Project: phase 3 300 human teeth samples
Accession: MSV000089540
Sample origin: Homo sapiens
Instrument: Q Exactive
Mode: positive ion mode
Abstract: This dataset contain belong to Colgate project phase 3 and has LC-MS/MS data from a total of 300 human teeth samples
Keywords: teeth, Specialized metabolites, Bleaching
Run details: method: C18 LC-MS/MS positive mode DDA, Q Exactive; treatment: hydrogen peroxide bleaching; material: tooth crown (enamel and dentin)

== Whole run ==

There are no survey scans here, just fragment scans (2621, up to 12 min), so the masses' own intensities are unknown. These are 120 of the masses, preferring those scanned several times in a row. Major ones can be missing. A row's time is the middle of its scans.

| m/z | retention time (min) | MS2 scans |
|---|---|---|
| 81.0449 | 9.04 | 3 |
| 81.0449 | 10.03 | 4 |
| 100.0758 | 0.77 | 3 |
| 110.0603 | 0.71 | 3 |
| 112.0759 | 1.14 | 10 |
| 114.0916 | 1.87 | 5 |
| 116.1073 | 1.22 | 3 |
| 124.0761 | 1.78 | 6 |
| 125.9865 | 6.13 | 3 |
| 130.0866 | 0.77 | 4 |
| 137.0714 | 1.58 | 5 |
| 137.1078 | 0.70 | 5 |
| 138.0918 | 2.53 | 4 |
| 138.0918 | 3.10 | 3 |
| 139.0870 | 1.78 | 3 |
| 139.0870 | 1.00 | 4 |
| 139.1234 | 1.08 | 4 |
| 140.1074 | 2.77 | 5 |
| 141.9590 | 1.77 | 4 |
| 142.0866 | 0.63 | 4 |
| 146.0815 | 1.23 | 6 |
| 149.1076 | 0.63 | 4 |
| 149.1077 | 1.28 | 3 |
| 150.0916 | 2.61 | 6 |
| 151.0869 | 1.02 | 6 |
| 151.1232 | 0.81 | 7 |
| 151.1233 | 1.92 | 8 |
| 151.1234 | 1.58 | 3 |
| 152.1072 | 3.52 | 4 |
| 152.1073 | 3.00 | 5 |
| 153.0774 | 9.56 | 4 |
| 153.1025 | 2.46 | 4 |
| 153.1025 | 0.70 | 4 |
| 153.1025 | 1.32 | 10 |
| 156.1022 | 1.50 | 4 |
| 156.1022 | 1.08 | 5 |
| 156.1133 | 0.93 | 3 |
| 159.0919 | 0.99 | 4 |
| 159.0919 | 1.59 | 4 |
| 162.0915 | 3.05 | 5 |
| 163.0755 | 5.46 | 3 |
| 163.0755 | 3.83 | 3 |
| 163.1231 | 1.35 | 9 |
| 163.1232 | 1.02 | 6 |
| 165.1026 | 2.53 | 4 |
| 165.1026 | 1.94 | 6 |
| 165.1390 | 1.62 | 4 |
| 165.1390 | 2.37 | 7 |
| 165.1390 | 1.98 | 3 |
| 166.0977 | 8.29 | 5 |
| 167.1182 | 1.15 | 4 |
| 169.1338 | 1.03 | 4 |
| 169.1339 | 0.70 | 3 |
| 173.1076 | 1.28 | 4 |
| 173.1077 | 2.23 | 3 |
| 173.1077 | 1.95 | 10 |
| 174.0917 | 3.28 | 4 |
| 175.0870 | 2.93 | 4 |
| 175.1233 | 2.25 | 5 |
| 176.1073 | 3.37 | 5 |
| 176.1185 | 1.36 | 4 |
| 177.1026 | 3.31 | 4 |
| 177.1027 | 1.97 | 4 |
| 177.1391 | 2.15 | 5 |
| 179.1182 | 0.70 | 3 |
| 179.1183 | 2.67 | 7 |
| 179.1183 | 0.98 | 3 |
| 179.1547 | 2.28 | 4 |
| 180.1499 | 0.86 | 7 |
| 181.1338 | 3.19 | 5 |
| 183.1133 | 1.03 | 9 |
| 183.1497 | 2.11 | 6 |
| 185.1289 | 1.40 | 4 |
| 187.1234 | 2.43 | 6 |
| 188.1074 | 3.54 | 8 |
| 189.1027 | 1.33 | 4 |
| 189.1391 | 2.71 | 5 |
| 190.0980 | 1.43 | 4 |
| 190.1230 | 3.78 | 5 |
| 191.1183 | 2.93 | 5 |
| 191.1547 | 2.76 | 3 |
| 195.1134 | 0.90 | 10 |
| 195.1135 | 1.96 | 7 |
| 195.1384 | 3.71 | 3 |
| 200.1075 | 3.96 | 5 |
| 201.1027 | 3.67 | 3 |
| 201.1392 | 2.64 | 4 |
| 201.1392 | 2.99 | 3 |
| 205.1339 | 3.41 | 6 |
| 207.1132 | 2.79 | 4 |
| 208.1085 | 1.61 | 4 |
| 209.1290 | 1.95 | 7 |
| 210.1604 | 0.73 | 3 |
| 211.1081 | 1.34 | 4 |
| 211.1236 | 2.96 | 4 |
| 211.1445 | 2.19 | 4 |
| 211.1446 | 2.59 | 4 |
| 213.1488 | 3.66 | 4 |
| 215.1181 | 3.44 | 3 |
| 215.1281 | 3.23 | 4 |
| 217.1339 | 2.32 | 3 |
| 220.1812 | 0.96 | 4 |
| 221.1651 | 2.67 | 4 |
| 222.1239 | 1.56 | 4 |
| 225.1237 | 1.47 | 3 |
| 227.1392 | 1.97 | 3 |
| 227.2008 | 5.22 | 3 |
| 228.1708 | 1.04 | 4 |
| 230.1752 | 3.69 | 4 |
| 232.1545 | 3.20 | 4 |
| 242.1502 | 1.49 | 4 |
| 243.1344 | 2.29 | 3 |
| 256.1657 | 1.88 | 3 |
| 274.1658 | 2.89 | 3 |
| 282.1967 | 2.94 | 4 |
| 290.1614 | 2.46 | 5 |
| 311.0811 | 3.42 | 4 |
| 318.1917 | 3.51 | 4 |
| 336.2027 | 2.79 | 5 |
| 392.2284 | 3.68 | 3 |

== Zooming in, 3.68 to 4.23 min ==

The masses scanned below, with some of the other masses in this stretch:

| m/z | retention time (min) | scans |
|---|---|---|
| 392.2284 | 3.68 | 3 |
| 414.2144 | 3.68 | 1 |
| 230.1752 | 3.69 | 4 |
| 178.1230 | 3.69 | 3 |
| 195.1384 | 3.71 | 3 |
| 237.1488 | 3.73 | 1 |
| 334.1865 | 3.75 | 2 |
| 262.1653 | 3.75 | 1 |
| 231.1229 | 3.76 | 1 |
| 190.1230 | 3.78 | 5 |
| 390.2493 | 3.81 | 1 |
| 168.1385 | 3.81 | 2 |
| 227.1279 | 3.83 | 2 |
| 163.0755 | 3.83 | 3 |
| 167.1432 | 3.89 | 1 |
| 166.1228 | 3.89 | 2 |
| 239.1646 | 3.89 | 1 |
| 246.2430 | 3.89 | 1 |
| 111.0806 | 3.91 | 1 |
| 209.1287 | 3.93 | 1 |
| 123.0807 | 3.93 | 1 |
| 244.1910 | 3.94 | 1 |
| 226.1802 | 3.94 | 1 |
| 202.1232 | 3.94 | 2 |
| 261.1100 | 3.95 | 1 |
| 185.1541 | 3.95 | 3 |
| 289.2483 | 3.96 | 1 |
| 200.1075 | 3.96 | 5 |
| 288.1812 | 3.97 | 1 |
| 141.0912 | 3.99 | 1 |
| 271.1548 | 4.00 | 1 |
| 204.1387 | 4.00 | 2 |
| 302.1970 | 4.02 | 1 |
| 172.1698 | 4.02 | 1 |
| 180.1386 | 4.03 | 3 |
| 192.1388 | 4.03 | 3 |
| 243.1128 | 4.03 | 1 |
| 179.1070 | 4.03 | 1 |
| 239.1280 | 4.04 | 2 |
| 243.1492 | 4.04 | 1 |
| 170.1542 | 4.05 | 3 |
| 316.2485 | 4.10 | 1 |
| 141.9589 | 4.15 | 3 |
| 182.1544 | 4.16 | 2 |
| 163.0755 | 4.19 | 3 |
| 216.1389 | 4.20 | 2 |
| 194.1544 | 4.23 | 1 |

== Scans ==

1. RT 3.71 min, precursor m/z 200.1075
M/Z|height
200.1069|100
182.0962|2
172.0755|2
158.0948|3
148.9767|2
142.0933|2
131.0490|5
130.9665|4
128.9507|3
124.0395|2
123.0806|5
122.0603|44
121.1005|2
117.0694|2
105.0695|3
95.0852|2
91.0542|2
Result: Ion formula probably C13H14NO+.
Assigned peaks:
  200.1069 C13H14NO+ (precursor)
  182.0962 C13H12N+ (H2O lost)
  172.0755 C11H10NO+ (C2H4 lost)
  131.0490 C9H7O+ (C4H7N lost)
  123.0806 C8H11O+ (C5H3N lost)
  122.0603 C7H8NO+ (C6H6 lost)
  117.0694 C9H9+ (C4H5NO lost)
  105.0695 C8H9+ (C5H5NO lost)
  95.0852 C7H11+
  91.0542 C7H7+

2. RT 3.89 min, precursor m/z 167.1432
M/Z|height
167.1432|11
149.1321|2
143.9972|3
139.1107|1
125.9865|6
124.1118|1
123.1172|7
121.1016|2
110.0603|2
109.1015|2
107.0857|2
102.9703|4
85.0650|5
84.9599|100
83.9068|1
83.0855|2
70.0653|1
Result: The ion is C11H19O+. Some main peaks are unassigned, so the spectrum may be mixed.

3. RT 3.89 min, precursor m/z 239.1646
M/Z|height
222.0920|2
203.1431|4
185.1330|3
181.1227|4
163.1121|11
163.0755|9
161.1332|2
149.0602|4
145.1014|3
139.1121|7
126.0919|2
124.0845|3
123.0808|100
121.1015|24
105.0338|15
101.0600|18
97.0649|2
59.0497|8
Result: C14H23O3+; most likely C14H22O3 as [M+H]+. No structure assigned.
Assigned peaks:
  181.1227 C11H17O2+ (C3H6O lost)
  163.1121 C11H15O+ (C3H8O2 lost)
  139.1121 C9H15O+
  123.0808 C8H11O+
  121.1015 C9H13+
  105.0338 C7H5O+
  101.0600 C5H9O2+
  59.0497 C3H7O+

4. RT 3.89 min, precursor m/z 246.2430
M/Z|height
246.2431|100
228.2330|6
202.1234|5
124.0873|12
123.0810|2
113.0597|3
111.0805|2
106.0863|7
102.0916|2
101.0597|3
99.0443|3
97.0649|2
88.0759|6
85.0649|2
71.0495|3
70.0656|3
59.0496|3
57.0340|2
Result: Ion formula probably C14H32NO2+.
Assigned peaks:
  246.2431 C14H32NO2+ (precursor)
  228.2330 C14H30NO+ (H2O lost)
  111.0805 C7H11O+
  106.0863 C4H12NO2+
  102.0916 C5H12NO+
  101.0597 C5H9O2+
  97.0649 C6H9O+
  88.0759 C4H10NO+
  85.0649 C5H9O+
  71.0495 C4H7O+
  70.0656 C4H8N+
  59.0496 C3H7O+
  57.0340 C3H5O+

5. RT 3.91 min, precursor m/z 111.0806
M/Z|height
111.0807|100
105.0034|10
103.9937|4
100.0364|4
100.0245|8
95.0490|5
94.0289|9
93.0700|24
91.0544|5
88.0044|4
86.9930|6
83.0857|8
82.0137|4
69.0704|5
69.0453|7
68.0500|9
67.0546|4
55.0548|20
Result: The ion is C7H11O+.

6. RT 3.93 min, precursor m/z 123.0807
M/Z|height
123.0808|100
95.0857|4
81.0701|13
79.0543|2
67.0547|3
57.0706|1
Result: C8H11O+; most likely C8H10O as [M+H]+. No structure assigned.
Possible structures for C8H10O [M+H]+ (probability):
  2-Phenylethanol, OCCc1ccccc1: 0.05
  2-Methylbenzyl alcohol, Cc1ccccc1CO: 0.04
  2,6-Xylenol, Cc1cccc(C)c1O: 0.04
  1-Phenylethanol, CC(O)c1ccccc1: 0.03
  none of these: 0.84
Assigned peaks:
  123.0808 C8H11O+ (precursor)
  95.0857 C7H11+ (CO lost)
  81.0701 C6H9+ (C2H2O lost)
  79.0543 C6H7+ (C2H4O lost)
  67.0547 C5H7+ (C3H4O lost)
  57.0706 C4H9+ (C4H2O lost)

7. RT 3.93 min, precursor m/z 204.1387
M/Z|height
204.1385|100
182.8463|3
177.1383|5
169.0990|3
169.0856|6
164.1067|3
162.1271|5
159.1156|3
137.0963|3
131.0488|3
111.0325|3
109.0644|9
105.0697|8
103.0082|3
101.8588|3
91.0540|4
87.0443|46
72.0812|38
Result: The ion is C13H18NO+.
Assigned peaks:
  204.1385 C13H18NO+ (precursor)
  164.1067 C10H14NO+ (C3H4 lost)
  162.1271 C11H16N+ (C2H2O lost)
  137.0963 C9H13O+ (C4H5N lost)
  131.0488 C9H7O+ (C4H11N lost)
  109.0644 C7H9O+ (C6H9N lost)
  105.0697 C8H9+ (C5H9NO lost)
  91.0540 C7H7+
  72.0812 C4H10N+

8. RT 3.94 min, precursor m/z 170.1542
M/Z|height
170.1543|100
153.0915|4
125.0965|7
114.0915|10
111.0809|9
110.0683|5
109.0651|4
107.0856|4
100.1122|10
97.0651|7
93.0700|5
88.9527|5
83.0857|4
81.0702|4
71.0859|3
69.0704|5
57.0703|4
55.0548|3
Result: C10H20NO+; most likely C10H19NO as [M+H]+. No structure assigned.
Assigned peaks:
  170.1543 C10H20NO+ (precursor)
  125.0965 C8H13O+ (C2H7N lost)
  114.0915 C6H12NO+ (C4H8 lost)
  111.0809 C7H11O+ (C3H9N lost)
  107.0856 C8H11+
  100.1122 C6H14N+ (C4H6O lost)
  97.0651 C6H9O+ (C4H11N lost)
  93.0700 C7H9+
  83.0857 C6H11+ (C4H9NO lost)
  81.0702 C6H9+ (C4H11NO lost)
  71.0859 C5H11+ (C5H9NO lost)
  69.0704 C5H9+
  57.0703 C4H9+
  55.0548 C4H7+

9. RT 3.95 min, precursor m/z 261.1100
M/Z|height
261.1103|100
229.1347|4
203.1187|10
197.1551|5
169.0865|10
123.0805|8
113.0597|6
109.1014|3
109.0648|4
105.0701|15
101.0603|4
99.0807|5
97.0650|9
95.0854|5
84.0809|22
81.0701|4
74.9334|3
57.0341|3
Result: Fragments with one fitting formula: 169.0865 C9H13O3+, 123.0805 C8H11O+, 113.0597 C6H9O2+, 109.1014 C8H13+, 109.0648 C7H9O+, 105.0701 C8H9+, 101.0603 C5H9O2+, 99.0807 C6H11O+, 97.0650 C6H9O+, 95.0854 C7H11+, 84.0809 C5H10N+, 81.0701 C6H9+, 57.0341 C3H5O+. Often a marker: 84.0809 (lysine or pipecolate immonium); isomers are possible.

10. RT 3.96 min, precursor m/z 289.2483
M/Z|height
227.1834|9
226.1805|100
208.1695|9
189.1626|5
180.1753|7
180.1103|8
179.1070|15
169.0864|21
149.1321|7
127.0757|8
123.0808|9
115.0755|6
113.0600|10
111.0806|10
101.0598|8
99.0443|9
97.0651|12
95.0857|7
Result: Fragments with one fitting formula: 115.0755 C6H11O2+, 101.0598 C5H9O2+. Ranked ion formulas (unconfirmed): C15H33N2O3+, score 0.09.

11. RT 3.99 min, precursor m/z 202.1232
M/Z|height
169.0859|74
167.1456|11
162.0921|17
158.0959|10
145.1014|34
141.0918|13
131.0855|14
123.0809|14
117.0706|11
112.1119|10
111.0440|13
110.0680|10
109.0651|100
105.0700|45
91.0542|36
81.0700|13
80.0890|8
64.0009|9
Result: Ion formula probably C13H16NO+.
Assigned peaks:
  162.0921 C10H12NO+ (C3H4 lost)
  158.0959 C11H12N+ (C2H4O lost)
  145.1014 C11H13+ (C2H3NO lost)
  131.0855 C10H11+ (C3H5NO lost)
  123.0809 C8H11O+ (C5H5N lost)
  117.0706 C9H9+ (C4H7NO lost)
  109.0651 C7H9O+ (C6H7N lost)
  105.0700 C8H9+ (C5H7NO lost)
  91.0542 C7H7+
  81.0700 C6H9+

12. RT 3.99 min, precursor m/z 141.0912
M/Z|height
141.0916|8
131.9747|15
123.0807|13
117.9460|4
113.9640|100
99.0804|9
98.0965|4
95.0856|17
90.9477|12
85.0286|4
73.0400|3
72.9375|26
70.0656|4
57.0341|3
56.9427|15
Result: C8H13O2+; most likely C8H12O2 as [M+H]+. No structure assigned. Some main peaks are unassigned, so the spectrum may be mixed.

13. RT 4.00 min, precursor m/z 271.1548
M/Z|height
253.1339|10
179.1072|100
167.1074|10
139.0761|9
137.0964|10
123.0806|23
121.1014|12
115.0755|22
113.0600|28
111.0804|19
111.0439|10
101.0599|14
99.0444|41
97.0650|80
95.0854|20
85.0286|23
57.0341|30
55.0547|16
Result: C14H23O5+; most likely C14H22O5 as [M+H]+. No structure assigned.
Assigned peaks:
  179.1072 C11H15O2+ (C3H8O3 lost)
  167.1074 C10H15O2+
  139.0761 C8H11O2+
  137.0964 C9H13O+
  123.0806 C8H11O+
  121.1014 C9H13+
  115.0755 C6H11O2+
  113.0600 C6H9O2+
  111.0804 C7H11O+
  111.0439 C6H7O2+
  101.0599 C5H9O2+
  99.0444 C5H7O2+
  97.0650 C6H9O+
  95.0854 C7H11+
  85.0286 C4H5O2+
  57.0341 C3H5O+
  55.0547 C4H7+

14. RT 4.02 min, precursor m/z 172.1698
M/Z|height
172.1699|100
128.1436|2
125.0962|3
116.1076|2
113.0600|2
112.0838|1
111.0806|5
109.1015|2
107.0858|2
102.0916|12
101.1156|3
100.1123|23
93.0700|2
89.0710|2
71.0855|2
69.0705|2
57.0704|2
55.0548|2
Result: C10H22NO+; most likely C10H21NO as [M+H]+. No structure assigned.
Assigned peaks:
  172.1699 C10H22NO+ (precursor)
  128.1436 C8H18N+ (C2H4O lost)
  116.1076 C6H14NO+ (C4H8 lost)
  109.1015 C8H13+
  102.0916 C5H12NO+ (C5H10 lost)
  100.1123 C6H14N+ (C4H8O lost)
  93.0700 C7H9+
  71.0855 C5H11+
  69.0705 C5H9+
  57.0704 C4H9+
  55.0548 C4H7+

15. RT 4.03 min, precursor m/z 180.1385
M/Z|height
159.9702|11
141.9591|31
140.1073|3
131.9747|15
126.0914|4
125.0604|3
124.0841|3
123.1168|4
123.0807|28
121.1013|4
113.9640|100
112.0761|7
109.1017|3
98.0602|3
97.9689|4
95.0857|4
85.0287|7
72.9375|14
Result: Ion formula probably C11H18NO+. Some main peaks are unassigned, so the spectrum may be mixed.

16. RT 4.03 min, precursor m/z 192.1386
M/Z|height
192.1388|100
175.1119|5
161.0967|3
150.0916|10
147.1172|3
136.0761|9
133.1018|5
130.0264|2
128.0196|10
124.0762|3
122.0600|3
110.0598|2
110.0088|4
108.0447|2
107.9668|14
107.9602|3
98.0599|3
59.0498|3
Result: The ion is C12H18NO+.
Assigned peaks:
  192.1388 C12H18NO+ (precursor)
  175.1119 C12H15O+ (NH3 lost)
  161.0967 C11H13O+ (CH5N lost)
  150.0916 C9H12NO+ (C3H6 lost)
  147.1172 C11H15+ (CH3NO lost)
  136.0761 C8H10NO+ (C4H8 lost)
  133.1018 C10H13+ (C2H5NO lost)
  124.0762 C7H10NO+ (C5H8 lost)
  122.0600 C7H8NO+ (C5H10 lost)
  110.0598 C6H8NO+ (C6H10 lost)
  108.0447 C6H6NO+ (C6H12 lost)
  98.0599 C5H8NO+ (C7H10 lost)
  59.0498 C3H7O+

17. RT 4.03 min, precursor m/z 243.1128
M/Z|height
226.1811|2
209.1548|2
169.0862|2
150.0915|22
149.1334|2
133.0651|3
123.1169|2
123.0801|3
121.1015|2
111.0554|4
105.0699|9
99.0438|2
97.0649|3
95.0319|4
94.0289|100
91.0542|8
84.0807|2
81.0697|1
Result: C14H15N2O2+; most likely C14H14N2O2 as [M+H]+. No structure assigned.
Assigned peaks:
  150.0915 C9H12NO+ (C5H3NO lost)
  111.0554 C5H7N2O+
  105.0699 C8H9+
  94.0289 C5H4NO+
  91.0542 C7H7+

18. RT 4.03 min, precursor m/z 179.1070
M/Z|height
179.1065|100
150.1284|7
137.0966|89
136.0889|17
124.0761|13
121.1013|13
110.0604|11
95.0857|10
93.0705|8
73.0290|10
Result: C11H15O2+; most likely C11H14O2 as [M+H]+. No structure assigned.
Assigned peaks:
  179.1065 C11H15O2+ (precursor)
  137.0966 C9H13O+ (C2H2O lost)
  136.0889 C9H12O+•
  121.1013 C9H13+ (C2H2O2 lost)
  95.0857 C7H11+ (C4H4O2 lost)
  93.0705 C7H9+ (C4H6O2 lost)
  73.0290 C3H5O2+

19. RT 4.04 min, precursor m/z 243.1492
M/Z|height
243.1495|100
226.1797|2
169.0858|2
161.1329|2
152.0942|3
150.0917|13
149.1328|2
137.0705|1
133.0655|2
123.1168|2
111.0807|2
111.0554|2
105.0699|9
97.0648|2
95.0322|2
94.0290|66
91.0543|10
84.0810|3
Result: C15H19N2O+; most likely C15H18N2O as [M+H]+. No structure assigned.
Assigned peaks:
  243.1495 C15H19N2O+ (precursor)
  150.0917 C9H12NO+ (C6H7N lost)
  105.0699 C8H9+
  94.0290 C5H4NO+
  91.0543 C7H7+
  84.0810 C5H10N+

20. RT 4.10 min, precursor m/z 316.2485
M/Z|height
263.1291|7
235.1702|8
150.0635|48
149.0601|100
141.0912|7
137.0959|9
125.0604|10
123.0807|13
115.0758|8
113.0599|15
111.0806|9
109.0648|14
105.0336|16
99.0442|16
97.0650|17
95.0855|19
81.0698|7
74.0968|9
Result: Ion formula probably C17H34NO4+.
Assigned peaks:
  235.1702 C15H23O2+
  149.0601 C9H9O2+
  141.0912 C8H13O2+
  137.0959 C9H13O+
  125.0604 C7H9O2+
  123.0807 C8H11O+
  115.0758 C6H11O2+
  113.0599 C6H9O2+
  111.0806 C7H11O+
  109.0648 C7H9O+
  105.0336 C7H5O+
  99.0442 C5H7O2+
  97.0650 C6H9O+
  95.0855 C7H11+
  81.0698 C6H9+

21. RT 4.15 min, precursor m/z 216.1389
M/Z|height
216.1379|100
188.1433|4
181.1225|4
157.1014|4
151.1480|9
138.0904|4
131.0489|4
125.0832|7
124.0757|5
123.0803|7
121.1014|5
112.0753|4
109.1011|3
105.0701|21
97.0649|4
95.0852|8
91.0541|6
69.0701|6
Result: C14H18NO+; most likely C14H17NO as [M+H]+. No structure assigned.
Assigned peaks:
  216.1379 C14H18NO+ (precursor)
  188.1433 C13H18N+ (CO lost)
  157.1014 C12H13+ (C2H5NO lost)
  131.0489 C9H7O+ (C5H11N lost)
  124.0757 C7H10NO+ (C7H8 lost)
  123.0803 C8H11O+ (C6H7N lost)
  121.1014 C9H13+ (C5H5NO lost)
  112.0753 C6H10NO+
  109.1011 C8H13+
  105.0701 C8H9+
  97.0649 C6H9O+
  95.0852 C7H11+
  91.0541 C7H7+
  69.0701 C5H9+

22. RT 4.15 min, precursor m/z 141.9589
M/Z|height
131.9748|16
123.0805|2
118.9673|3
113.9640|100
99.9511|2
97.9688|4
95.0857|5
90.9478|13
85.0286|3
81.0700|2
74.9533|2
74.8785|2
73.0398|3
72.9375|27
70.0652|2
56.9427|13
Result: Reads as inorganic or metal-containing ion.

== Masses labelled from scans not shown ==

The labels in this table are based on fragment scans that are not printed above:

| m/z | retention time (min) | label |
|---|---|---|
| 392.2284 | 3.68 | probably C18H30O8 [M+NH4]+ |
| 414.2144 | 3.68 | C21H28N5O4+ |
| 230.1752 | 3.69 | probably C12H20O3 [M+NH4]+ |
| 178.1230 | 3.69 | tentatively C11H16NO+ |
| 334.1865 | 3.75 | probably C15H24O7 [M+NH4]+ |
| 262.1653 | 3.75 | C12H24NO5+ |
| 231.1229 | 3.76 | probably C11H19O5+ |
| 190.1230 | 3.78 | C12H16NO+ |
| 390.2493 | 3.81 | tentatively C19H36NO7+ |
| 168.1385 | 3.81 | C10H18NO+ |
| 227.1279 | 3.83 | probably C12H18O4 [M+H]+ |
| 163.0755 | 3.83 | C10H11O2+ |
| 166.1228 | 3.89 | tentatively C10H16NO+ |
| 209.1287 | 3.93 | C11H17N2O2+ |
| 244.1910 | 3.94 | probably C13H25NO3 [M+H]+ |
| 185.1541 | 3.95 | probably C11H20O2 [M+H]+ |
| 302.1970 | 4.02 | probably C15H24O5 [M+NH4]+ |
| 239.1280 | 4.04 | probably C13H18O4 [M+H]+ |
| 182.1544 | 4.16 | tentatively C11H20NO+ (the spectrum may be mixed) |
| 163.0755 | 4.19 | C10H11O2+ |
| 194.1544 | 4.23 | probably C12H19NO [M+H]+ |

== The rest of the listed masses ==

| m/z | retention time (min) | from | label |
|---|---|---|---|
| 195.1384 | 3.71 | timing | probably [M+H-H2O]+ of the molecule that gives 230.1752 (C12H20O3) |
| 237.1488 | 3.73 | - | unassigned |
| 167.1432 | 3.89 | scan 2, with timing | probably [M+H-H2O]+ of the molecule that gives 185.1541 (C11H20O2) |
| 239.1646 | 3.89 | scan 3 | probably C14H22O3 [M+H]+ |
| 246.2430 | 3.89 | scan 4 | tentatively C14H32NO2+ |
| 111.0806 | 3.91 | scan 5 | probably C7H11O+ |
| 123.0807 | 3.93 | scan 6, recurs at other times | probably C8H10O [M+H]+ (perhaps background, or a peak's tail) |
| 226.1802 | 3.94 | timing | probably [M+H-H2O]+ of the molecule that gives 244.1910 (C13H25NO3) |
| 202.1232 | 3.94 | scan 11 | tentatively C13H16NO+ |
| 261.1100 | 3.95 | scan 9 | unassigned |
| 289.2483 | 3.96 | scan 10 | unassigned |
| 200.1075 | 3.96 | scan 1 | tentatively C13H14NO+ |
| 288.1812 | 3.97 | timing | probably [M+NH4]+ of the molecule that gives 271.1548 (C14H22O5) |
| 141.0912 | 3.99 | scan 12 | probably C8H12O2 [M+H]+ (the spectrum may be mixed) |
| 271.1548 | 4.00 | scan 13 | probably C14H22O5 [M+H]+ |
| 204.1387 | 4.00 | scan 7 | C13H18NO+ |
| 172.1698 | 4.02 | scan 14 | probably C10H21NO [M+H]+ |
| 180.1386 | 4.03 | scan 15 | tentatively C11H18NO+ (the spectrum may be mixed) |
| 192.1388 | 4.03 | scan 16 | C12H18NO+ |
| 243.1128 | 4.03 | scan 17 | probably C14H14N2O2 [M+H]+ |
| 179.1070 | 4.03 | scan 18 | probably C11H14O2 [M+H]+ |
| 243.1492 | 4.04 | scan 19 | probably C15H18N2O [M+H]+ |
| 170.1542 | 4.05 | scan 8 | probably C10H19NO [M+H]+ |
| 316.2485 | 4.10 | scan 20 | tentatively C17H34NO4+ |
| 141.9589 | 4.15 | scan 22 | probably an inorganic or metal-containing ion |
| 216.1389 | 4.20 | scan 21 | probably C14H17NO [M+H]+ |

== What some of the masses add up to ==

- At 3.69 min, 2 masses probably come from one molecule, C12H20O3: 230.1752 [M+NH4]+ and 195.1384 [M+H-H2O]+.
- At 3.94 min, 2 masses probably come from one molecule, C13H25NO3: 244.1910 [M+H]+ and 226.1802 [M+H-H2O]+.
- At 3.95 min, 2 masses probably come from one molecule, C11H20O2: 185.1541 [M+H]+ and 167.1432 [M+H-H2O]+.
- At 4.00 min, 2 masses probably come from one molecule, C14H22O5: 271.1548 [M+H]+ and 288.1812 [M+NH4]+.